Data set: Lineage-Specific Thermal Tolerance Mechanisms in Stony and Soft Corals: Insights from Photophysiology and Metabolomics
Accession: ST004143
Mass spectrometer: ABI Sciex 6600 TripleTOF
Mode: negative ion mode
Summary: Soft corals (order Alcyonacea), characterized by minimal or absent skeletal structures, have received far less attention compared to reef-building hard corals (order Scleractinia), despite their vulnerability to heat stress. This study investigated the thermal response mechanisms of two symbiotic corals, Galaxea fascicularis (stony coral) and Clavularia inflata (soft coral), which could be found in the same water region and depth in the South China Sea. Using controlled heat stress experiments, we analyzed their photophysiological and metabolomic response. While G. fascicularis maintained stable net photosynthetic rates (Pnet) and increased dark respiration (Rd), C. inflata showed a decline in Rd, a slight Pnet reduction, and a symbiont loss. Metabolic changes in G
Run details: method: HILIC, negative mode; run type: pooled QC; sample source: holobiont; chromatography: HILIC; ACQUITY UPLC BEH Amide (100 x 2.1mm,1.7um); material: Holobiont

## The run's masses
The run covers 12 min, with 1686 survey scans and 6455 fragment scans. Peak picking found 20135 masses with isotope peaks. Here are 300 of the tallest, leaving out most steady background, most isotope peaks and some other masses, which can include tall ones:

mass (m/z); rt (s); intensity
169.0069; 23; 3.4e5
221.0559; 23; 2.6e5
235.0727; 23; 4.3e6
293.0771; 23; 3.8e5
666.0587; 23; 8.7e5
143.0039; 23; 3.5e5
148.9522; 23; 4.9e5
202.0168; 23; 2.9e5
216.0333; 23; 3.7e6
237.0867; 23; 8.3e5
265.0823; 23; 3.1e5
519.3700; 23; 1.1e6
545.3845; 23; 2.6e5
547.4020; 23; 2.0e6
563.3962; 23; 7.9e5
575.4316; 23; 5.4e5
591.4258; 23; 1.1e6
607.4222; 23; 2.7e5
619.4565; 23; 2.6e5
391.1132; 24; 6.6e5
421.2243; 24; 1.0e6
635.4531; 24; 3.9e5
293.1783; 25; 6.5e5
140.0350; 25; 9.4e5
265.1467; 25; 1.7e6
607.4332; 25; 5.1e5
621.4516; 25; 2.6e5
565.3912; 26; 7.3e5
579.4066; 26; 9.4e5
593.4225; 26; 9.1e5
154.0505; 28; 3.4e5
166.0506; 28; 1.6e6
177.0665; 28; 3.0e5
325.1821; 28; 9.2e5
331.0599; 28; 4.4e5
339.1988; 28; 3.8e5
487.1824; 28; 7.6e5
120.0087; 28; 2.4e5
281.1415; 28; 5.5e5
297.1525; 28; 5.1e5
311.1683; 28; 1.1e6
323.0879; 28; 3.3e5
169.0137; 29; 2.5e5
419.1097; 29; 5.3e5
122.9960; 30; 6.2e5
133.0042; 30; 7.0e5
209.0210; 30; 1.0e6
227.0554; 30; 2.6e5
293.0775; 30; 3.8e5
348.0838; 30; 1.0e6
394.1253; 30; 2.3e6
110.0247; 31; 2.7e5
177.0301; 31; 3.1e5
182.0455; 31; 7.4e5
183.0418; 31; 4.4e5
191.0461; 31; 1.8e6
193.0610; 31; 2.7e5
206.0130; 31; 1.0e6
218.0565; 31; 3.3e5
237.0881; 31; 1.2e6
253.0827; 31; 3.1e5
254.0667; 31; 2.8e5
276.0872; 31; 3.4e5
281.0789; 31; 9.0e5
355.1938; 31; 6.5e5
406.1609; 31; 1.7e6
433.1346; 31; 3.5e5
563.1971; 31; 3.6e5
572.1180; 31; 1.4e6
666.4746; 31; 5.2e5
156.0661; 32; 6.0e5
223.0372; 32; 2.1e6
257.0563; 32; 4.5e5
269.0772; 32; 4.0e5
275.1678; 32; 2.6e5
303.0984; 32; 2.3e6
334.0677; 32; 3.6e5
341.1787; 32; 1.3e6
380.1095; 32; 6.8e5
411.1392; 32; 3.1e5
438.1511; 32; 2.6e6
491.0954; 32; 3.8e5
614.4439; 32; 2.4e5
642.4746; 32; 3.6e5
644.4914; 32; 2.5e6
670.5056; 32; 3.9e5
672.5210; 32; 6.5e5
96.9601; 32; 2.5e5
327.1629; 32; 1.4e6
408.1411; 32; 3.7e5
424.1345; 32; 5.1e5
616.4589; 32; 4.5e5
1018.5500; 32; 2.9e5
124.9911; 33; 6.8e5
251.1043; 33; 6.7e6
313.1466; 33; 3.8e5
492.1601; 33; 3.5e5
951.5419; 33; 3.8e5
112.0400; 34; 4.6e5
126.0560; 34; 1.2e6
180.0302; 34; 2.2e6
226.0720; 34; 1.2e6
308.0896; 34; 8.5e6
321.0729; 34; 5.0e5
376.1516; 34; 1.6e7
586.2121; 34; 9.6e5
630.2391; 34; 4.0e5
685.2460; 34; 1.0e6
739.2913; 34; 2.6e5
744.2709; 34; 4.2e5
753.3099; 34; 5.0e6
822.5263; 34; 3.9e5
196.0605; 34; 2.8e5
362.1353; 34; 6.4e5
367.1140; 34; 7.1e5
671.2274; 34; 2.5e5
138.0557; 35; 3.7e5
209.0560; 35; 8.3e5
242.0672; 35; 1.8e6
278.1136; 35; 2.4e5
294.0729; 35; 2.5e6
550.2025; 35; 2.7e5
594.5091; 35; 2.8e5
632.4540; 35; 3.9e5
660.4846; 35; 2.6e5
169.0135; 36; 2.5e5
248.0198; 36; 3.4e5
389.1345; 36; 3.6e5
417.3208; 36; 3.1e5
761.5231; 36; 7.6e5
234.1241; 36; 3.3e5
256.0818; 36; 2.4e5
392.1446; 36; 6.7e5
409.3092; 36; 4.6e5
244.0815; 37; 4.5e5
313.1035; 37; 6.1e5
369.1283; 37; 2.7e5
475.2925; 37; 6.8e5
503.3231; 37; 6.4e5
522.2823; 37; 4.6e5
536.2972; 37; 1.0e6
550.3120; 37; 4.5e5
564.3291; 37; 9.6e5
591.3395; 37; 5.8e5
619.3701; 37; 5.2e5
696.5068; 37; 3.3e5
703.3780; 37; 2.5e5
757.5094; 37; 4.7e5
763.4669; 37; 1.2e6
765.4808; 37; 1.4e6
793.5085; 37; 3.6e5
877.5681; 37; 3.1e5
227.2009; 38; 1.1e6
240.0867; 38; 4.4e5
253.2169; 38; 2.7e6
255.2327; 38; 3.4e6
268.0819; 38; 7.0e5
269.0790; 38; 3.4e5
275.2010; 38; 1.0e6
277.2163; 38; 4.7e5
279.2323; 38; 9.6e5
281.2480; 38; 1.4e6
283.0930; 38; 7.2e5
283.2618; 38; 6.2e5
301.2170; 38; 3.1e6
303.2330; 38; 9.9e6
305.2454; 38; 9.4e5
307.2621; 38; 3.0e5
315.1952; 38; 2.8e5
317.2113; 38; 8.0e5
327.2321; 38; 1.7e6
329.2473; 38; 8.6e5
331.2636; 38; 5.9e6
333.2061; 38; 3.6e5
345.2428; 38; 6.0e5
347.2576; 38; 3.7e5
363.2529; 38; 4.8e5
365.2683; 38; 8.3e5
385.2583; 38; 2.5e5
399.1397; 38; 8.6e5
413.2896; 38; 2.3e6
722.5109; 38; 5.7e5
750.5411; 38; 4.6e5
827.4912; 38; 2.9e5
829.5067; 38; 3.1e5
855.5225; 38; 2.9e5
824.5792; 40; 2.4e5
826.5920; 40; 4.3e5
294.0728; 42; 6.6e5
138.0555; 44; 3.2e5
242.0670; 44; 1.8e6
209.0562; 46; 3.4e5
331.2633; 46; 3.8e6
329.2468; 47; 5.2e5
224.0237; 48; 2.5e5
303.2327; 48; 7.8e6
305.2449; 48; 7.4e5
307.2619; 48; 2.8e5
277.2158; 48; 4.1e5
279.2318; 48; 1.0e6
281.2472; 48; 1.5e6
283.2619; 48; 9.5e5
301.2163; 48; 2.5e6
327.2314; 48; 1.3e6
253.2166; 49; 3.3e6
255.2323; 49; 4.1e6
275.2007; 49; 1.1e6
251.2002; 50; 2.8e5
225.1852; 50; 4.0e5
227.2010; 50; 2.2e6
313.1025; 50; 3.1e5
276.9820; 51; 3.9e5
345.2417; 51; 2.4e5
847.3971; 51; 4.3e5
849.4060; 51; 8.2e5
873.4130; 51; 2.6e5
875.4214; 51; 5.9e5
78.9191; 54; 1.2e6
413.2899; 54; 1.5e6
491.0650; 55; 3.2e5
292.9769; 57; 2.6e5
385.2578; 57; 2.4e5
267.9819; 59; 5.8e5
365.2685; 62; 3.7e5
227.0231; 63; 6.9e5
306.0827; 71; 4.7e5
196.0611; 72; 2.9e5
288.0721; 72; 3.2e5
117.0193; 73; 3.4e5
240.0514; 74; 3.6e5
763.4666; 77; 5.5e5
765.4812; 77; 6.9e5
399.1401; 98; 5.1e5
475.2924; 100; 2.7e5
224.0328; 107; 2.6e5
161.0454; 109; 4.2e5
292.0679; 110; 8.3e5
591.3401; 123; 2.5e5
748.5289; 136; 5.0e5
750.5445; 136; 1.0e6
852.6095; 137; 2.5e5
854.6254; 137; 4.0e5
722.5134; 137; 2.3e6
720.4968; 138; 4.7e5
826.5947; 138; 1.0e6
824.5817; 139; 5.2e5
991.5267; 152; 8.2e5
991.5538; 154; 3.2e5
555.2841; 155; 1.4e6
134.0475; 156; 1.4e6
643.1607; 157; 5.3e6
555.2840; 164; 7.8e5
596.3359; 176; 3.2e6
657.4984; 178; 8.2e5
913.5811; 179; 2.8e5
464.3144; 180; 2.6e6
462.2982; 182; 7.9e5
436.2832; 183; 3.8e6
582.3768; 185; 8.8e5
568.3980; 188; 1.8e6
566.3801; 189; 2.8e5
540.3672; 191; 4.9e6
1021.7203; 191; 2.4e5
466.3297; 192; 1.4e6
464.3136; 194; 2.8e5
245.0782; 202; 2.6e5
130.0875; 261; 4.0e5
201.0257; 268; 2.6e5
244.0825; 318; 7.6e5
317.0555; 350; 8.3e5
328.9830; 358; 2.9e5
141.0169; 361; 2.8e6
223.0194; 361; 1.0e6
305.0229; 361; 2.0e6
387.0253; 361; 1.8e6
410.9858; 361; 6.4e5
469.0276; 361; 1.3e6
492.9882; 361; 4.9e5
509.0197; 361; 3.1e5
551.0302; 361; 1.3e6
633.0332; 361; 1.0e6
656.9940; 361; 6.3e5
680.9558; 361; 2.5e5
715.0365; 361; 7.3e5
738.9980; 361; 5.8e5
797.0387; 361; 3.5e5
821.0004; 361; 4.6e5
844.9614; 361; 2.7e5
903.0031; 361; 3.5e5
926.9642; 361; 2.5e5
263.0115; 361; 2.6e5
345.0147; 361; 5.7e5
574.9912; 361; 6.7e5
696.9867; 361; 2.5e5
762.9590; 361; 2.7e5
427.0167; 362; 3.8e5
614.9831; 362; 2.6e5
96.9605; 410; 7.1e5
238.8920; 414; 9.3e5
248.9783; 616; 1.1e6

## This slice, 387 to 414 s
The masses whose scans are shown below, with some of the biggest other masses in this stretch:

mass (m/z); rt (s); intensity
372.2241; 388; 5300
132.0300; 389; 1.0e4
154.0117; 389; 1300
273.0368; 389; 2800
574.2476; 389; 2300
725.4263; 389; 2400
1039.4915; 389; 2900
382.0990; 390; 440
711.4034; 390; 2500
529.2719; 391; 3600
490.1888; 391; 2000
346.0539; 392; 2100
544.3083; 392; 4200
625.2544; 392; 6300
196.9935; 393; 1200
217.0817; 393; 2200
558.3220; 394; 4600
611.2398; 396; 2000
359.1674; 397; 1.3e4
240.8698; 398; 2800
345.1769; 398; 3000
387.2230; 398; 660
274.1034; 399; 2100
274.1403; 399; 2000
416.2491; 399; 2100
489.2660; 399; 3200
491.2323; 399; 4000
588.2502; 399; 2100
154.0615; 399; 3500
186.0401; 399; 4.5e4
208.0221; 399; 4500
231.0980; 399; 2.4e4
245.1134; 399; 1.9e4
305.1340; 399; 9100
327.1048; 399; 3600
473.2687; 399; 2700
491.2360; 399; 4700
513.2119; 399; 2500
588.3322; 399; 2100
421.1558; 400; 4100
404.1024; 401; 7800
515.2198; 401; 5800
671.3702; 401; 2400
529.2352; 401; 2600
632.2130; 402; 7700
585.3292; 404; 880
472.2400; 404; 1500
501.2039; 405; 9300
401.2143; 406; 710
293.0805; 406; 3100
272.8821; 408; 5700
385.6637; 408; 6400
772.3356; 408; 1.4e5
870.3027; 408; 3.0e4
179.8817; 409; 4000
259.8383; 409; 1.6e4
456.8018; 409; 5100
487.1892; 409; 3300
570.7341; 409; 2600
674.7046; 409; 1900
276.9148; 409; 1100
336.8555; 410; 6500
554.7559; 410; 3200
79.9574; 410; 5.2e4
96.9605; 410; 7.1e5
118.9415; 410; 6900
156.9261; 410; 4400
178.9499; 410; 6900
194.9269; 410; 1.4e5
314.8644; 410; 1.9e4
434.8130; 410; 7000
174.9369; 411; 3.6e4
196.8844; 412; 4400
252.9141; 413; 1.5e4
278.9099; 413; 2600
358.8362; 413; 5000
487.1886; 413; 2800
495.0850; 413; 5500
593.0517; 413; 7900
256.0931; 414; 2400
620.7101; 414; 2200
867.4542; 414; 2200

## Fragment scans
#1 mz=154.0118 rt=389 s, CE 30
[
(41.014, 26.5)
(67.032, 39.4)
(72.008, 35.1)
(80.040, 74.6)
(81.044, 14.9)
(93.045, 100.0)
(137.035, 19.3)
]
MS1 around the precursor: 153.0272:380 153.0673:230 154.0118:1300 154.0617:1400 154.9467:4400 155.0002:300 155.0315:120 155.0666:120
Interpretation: Composition C4H5NNaO4-; not identified further. Another ion of the same compound would help confirm this. Much of the strong signal is not assigned to this ion. The spectrum may be mixed.

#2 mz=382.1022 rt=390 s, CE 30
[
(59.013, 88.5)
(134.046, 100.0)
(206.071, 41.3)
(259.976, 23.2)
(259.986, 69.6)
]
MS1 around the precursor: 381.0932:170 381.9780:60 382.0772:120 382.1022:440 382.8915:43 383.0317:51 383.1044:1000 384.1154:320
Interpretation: Mass differences fit C6H8O6 to 206.071. Small ions: 59.013 C2H3O2-. No formula scored well. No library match.

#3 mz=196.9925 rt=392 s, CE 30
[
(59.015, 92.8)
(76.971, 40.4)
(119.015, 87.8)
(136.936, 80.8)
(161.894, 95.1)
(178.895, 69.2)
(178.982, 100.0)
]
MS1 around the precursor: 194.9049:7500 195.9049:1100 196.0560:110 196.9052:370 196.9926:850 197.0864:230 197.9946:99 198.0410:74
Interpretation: Reads as inorganic or metal-containing ion. Estimated probability 0.80.

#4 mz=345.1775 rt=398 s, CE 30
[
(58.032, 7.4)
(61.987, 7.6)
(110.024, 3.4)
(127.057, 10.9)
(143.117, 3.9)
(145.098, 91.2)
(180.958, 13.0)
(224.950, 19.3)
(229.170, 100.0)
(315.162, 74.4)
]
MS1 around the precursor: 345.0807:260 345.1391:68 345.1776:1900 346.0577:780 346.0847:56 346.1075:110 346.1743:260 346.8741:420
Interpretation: Likely formula C14H26N4O6 ([M-H]-, ion C14H25N4O6-). Estimated probability 0.93. Class: Polypeptides. This scan alone may not settle the call.
Possible structures for C14H26N4O6 [M-H]- (probability): CC(=O)NC(C)C(=O)NC(CO)C(=O)NC(CCCCN)C(=O)O (in silico), p=13%; not listed, p=87%

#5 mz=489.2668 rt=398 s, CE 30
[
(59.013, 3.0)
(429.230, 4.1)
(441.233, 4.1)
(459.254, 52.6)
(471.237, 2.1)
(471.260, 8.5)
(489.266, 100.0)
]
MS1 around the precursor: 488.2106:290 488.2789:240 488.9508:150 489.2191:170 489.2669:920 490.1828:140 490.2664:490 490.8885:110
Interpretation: Mass differences fit H2O to 471.260. Small ions: 59.013 C2H3O2-. No formula scored well. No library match.

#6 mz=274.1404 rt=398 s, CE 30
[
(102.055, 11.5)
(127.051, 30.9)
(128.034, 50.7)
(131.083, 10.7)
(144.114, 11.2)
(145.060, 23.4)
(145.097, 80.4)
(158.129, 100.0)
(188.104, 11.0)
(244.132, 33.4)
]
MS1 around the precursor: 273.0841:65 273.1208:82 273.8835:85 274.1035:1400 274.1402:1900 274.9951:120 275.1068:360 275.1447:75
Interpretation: Mass differences fit C5H7NO3 to 145.097. Small ions: 145.097 C6H13N2O2-, 102.055 C4H8NO2-. No formula scored well. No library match.

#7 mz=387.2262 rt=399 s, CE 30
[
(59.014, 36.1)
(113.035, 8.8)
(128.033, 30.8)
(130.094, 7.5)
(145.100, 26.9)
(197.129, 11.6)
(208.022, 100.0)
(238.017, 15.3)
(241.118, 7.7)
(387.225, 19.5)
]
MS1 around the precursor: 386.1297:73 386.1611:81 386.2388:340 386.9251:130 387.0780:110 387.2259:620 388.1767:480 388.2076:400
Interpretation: Small ions: 113.035 C4H5N2O2-, 59.014 C2H3O2-. No formula scored well. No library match.

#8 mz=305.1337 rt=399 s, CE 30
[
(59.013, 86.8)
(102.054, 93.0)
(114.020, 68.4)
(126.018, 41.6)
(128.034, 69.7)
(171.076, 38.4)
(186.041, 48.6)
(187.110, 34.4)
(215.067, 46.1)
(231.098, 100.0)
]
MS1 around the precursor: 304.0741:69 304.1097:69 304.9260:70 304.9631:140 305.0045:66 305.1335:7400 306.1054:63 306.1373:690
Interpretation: Mass differences fit C8H13NO5 to 102.054. Tentative composition C12H21N2O7-. Another ion of the same compound would help confirm this. Estimated probability 0.62.

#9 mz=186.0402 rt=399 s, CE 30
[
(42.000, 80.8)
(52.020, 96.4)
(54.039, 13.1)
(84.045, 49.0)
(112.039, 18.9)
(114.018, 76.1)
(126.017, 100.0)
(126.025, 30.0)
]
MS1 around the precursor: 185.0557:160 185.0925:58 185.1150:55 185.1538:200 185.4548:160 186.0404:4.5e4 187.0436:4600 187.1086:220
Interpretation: Mass differences fit C2H2O3 to 112.039. Tentative composition C7H8NO5-. Estimated probability 0.50.

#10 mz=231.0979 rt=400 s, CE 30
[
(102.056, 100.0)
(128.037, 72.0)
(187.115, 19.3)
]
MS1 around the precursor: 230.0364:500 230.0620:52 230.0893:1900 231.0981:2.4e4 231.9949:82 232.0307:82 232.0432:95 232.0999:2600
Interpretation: Mass differences fit C5H7NO3 to 102.056. Tentative composition C9H15N2O5-. Estimated probability 0.84. Class: Carboxylic acids and derivatives.

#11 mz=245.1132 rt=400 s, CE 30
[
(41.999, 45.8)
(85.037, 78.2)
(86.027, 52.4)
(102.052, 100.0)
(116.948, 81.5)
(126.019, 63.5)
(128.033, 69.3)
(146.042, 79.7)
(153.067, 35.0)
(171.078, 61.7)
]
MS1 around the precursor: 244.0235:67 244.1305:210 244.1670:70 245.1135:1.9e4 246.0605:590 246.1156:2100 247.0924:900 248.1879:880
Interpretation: Appears at about the same time as scan 8, and the two masses fit one molecule, C10H18N2O5, as [M+CH3COO]- there and [M-H]- here. That would make the ion C10H17N2O5-.

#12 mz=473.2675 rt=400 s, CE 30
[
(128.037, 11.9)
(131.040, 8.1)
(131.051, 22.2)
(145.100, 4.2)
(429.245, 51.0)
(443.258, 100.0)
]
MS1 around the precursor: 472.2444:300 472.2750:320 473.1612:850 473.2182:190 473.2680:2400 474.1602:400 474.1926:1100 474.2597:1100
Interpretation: Mass differences fit CH2O to 443.258. Ranked ion formulas (unconfirmed): C23H41N2O6S- 0.19. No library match.

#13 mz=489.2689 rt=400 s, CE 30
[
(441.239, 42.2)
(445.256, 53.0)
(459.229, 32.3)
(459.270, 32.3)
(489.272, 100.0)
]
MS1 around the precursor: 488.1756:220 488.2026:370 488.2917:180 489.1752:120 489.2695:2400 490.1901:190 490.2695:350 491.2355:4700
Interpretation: Tentative composition C20H37N6O8-. This scan alone may not settle the call.

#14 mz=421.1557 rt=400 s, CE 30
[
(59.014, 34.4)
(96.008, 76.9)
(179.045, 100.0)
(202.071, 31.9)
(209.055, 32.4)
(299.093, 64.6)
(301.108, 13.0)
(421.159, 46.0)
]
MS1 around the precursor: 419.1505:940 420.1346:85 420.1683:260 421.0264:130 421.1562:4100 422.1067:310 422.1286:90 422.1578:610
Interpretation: Tentative composition C15H25N4O10-. Estimated probability 0.53.

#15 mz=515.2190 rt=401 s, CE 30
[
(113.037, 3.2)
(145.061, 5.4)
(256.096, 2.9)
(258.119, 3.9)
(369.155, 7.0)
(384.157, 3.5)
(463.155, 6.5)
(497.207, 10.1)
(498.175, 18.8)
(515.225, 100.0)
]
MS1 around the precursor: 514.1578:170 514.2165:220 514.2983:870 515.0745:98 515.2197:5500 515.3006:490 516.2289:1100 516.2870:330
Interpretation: Mass differences fit H2O to 497.207. Small ions: 145.061 C5H9N2O3-. No formula scored well. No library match.

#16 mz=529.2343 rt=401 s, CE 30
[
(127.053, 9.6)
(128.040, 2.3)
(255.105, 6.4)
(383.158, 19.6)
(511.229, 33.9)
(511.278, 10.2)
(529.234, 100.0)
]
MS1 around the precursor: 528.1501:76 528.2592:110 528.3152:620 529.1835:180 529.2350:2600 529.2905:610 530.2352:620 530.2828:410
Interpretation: Tentative composition C20H33N8O9-. This scan alone may not settle the call. Estimated probability 0.72.

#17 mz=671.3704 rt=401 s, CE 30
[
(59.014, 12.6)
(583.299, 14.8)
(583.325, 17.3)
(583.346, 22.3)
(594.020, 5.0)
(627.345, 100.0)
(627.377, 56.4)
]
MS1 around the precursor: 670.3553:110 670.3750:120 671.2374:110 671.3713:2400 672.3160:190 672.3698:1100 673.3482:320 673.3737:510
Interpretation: Small ions: 59.014 C2H3O2-. Ranked ion formulas (unconfirmed): C38H56O8P- 0.38. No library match.

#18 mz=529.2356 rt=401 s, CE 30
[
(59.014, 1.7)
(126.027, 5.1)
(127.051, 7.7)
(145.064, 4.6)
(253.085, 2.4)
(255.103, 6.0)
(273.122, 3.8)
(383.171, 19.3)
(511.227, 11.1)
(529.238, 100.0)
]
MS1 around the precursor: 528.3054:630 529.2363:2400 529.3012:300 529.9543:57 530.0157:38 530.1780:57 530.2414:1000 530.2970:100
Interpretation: Mass differences fit H2O to 511.227. Tentative composition C20H33N8O9-. Estimated probability 0.62.
Possible structures for C20H34N8O9 [M-H]- (probability): NC(=O)CCC(N)C(=O)NC(CCC(N)=O)C(=O)NC(CCC(N)=O)C(=O)NC(CCC(N)=O)C(=O)O (in silico), p=20%; not listed, p=80%

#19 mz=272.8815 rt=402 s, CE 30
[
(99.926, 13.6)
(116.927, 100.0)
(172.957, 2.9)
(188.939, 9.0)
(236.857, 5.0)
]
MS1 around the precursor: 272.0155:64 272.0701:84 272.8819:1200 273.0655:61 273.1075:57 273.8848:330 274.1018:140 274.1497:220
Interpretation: Reads as inorganic or metal-containing ion. This scan alone may not settle the call. Estimated probability 0.78.

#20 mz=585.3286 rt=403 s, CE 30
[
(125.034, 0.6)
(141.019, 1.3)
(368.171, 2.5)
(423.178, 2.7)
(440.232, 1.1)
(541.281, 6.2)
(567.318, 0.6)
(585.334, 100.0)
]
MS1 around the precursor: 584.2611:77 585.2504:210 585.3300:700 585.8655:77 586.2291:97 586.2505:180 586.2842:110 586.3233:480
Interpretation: Mass differences fit H2O to 567.318. Ranked ion formulas (unconfirmed): C31H45N4O7- 0.20. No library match.

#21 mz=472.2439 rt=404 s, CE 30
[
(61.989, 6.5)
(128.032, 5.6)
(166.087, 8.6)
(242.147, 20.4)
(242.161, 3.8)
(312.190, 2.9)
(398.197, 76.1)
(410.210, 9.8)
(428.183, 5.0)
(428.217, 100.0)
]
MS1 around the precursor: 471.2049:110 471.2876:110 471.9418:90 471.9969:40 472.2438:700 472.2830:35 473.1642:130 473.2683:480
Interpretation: Assigned product ions: 428.217 C18H30N5O7-, 398.197 C18H28N3O7-, 242.147 C6H20N5O5-. Likely formula C20H35N5O8 ([M-H]-, ion C20H34N5O8-). Estimated probability 0.82.
Possible structures for C20H35N5O8 [M-H]- (probability): CC(=O)NC(CO)C(=O)NC(C(=O)N1CCCC1C(=O)NC(CCCCN)C(=O)O)C(C)O (in silico), p=13%; not listed, p=87%

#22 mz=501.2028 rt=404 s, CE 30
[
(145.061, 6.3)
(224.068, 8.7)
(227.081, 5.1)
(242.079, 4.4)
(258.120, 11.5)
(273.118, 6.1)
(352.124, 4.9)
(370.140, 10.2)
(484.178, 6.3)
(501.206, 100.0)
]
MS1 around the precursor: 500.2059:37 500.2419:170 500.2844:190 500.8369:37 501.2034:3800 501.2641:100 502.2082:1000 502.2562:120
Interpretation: Mass differences fit NH3 to 484.178. [M-H]- of C18H30N8O9; a weak lead is NC(=O)CCC(NC(=O)C(CCC(N)=O)NC(=O)C(CC(N)=O)NC(=O)C(N)CC(N)=O)C(=O)O or something close to it. Estimated probability 0.52. Class: Polypeptides.
Possible structures for C18H30N8O9 [M-H]- (probability): NC(=O)CCC(NC(=O)C(CCC(N)=O)NC(=O)C(CC(N)=O)NC(=O)C(N)CC(N)=O)C(=O)O, p=37%; not listed, p=63%

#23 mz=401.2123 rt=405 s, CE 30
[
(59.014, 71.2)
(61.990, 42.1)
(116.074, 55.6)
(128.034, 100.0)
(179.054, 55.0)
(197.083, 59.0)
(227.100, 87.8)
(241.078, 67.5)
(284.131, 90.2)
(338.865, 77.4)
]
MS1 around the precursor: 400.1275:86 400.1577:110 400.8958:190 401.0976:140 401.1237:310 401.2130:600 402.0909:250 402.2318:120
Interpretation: Small ions: 59.014 C2H3O2-. No formula scored well. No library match. The spectrum may be mixed.

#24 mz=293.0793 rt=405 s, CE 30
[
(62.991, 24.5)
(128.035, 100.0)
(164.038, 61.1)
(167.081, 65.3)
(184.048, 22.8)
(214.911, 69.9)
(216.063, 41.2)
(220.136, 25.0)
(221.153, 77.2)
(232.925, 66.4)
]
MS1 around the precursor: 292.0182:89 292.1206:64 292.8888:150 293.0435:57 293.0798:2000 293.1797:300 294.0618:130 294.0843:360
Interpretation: Mass differences fit C5H7NO3 to 164.038. Small ions: 128.035 C5H6NO3-. No formula scored well. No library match.

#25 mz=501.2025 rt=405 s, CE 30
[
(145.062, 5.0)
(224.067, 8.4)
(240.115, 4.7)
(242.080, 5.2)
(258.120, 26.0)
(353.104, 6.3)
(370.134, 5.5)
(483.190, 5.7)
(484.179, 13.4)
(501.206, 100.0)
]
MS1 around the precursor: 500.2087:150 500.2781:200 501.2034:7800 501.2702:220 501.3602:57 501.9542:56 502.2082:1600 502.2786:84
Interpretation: Mass differences fit NH3 to 484.179, H2O to 483.190. [M-H]- of C18H30N8O9; a weak lead is NC(=O)CCC(NC(=O)C(CCC(N)=O)NC(=O)C(CC(N)=O)NC(=O)C(N)CC(N)=O)C(=O)O or something close to it. Estimated probability 0.52. Class: Polypeptides.
Possible structures for C18H30N8O9 [M-H]- (probability): NC(=O)CCC(NC(=O)C(CCC(N)=O)NC(=O)C(CC(N)=O)NC(=O)C(N)CC(N)=O)C(=O)O, p=37%; not listed, p=63%

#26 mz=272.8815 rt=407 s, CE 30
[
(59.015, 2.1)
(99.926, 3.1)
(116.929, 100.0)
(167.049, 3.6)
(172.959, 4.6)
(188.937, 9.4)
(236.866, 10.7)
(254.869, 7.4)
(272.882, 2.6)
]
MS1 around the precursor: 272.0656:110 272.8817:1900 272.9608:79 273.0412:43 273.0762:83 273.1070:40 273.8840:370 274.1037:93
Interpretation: Reads as inorganic or metal-containing ion. This scan alone may not settle the call. Estimated probability 0.78.

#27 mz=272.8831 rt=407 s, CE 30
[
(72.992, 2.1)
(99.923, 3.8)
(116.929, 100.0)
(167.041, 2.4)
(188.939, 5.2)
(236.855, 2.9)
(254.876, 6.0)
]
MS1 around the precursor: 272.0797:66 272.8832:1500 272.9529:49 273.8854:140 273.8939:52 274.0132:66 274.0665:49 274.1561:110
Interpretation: Reads as inorganic or metal-containing ion. Estimated probability 0.80.

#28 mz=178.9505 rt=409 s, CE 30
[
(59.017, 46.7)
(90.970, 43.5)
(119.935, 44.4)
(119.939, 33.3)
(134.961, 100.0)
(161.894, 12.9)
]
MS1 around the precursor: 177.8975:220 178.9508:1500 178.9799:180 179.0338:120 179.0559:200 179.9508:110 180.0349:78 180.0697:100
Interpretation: Reads as inorganic or metal-containing ion. Estimated probability 0.80.

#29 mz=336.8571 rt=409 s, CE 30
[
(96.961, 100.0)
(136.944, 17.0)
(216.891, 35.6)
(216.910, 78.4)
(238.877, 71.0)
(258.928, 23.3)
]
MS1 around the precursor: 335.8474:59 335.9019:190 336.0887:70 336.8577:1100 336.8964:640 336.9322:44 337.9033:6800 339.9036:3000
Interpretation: Reads as inorganic or metal-containing ion. Estimated probability 0.80.

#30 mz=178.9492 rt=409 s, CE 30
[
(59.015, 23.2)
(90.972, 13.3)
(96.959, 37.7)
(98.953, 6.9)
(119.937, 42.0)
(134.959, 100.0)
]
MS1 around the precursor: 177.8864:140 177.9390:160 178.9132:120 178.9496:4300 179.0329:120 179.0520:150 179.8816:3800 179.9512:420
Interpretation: Reads as inorganic or metal-containing ion. Estimated probability 0.80.

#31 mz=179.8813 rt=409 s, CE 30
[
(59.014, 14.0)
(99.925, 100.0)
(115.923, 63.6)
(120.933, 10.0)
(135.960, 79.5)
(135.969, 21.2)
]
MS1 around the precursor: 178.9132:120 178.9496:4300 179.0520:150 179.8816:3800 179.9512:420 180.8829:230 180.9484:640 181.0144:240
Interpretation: Reads as inorganic or metal-containing ion. Estimated probability 0.80.

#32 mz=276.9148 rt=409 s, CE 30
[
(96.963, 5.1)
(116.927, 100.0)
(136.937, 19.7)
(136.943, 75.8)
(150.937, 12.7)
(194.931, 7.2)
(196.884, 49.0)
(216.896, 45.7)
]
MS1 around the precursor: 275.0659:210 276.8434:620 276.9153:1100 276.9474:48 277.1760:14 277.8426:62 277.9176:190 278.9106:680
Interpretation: Reads as inorganic or metal-containing ion. Estimated probability 0.80.

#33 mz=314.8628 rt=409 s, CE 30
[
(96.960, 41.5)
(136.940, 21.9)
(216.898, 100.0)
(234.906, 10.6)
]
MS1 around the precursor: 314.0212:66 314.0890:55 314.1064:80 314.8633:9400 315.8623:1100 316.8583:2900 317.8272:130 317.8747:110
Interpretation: Reads as inorganic or metal-containing ion. Estimated probability 0.80.

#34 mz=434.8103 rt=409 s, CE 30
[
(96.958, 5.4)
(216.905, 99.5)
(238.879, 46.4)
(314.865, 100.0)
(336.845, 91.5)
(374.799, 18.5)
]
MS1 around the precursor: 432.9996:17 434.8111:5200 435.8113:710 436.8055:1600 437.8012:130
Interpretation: Reads as inorganic or metal-containing ion. Estimated probability 0.80.

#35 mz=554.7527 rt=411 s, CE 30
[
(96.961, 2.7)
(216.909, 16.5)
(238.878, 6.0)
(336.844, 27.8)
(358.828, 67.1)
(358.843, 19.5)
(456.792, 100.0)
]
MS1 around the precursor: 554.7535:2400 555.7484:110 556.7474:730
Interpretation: Reads as inorganic or metal-containing ion. Estimated probability 0.80.

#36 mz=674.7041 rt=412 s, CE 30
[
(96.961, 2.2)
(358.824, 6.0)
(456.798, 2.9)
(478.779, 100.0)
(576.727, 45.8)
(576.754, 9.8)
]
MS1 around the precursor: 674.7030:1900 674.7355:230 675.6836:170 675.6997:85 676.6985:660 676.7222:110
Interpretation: Reads as inorganic or metal-containing ion. This scan alone may not settle the call. Estimated probability 0.78.

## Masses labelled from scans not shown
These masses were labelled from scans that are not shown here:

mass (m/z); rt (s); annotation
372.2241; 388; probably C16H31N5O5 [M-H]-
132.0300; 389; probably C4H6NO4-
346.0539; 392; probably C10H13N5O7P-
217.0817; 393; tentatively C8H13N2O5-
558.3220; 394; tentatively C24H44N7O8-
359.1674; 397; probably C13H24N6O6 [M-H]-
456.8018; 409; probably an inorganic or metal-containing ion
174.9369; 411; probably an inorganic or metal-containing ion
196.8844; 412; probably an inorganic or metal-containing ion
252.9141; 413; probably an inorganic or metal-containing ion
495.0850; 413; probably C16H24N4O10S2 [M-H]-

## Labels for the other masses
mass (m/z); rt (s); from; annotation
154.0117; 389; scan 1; probably C4H5NNaO4- (the spectrum may be mixed)
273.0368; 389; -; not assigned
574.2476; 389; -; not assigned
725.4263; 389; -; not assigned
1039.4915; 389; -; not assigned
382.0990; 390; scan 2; not assigned
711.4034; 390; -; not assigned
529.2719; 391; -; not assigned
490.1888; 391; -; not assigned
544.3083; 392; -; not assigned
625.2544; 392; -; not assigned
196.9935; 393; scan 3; probably an inorganic or metal-containing ion
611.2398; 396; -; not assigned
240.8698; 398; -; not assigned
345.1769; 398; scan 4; probably C14H26N4O6 [M-H]-
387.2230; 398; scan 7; not assigned
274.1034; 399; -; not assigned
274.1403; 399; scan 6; not assigned
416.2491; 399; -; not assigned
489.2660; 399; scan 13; tentatively C20H37N6O8-
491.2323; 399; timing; probably [2M-H]- of the molecule that gives 245.1134 (tentatively C10H18N2O5)
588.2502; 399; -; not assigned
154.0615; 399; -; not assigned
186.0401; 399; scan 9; tentatively C7H8NO5-
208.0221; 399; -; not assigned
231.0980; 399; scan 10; tentatively C9H15N2O5-
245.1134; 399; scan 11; tentatively C10H17N2O5-, which with 305.1340, 491.2323 and 491.2360 fits [M-H]- of C10H18N2O5
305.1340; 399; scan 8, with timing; probably [M+CH3COO]- of the molecule that gives 245.1134 (tentatively C10H18N2O5)
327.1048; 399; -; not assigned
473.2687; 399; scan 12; not assigned
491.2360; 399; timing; probably [2M-H]- of the molecule that gives 245.1134 (tentatively C10H18N2O5)
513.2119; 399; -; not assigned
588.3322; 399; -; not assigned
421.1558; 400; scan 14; tentatively C15H25N4O10-
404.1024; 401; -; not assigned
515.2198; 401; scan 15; not assigned
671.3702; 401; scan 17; not assigned
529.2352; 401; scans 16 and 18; tentatively C20H33N8O9-
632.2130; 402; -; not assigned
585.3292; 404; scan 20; not assigned
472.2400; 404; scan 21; probably C20H35N5O8 [M-H]-
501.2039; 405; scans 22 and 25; tentatively NC(=O)CCC(NC(=O)C(CCC(N)=O)NC(=O)C(CC(N)=O)NC(=O)C(N)CC(N)=O)C(=O)O or an isomer, C18H30N8O9 [M-H]-
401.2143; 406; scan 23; not assigned
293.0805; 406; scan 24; not assigned
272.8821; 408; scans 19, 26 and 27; probably an inorganic or metal-containing ion
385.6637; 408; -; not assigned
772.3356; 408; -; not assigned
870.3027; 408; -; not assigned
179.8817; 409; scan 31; probably an inorganic or metal-containing ion
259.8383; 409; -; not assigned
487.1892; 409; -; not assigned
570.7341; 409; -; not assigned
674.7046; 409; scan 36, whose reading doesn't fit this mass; not assigned
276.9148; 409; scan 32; probably an inorganic or metal-containing ion
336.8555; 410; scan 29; probably an inorganic or metal-containing ion
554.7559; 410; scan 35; probably an inorganic or metal-containing ion
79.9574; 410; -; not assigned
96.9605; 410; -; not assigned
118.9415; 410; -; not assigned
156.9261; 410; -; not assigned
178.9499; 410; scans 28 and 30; probably an inorganic or metal-containing ion
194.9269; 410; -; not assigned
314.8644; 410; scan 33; probably an inorganic or metal-containing ion
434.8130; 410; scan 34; probably an inorganic or metal-containing ion
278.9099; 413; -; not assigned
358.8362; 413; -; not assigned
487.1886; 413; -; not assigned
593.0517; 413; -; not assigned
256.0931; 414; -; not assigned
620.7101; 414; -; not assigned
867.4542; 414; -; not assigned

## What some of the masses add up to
- At 399 s, 4 masses probably come from one molecule, C10H18N2O5: 245.1134 [M-H]-, 305.1340 [M+CH3COO]-, 491.2323 [2M-H]- and 491.2360 [2M-H]-.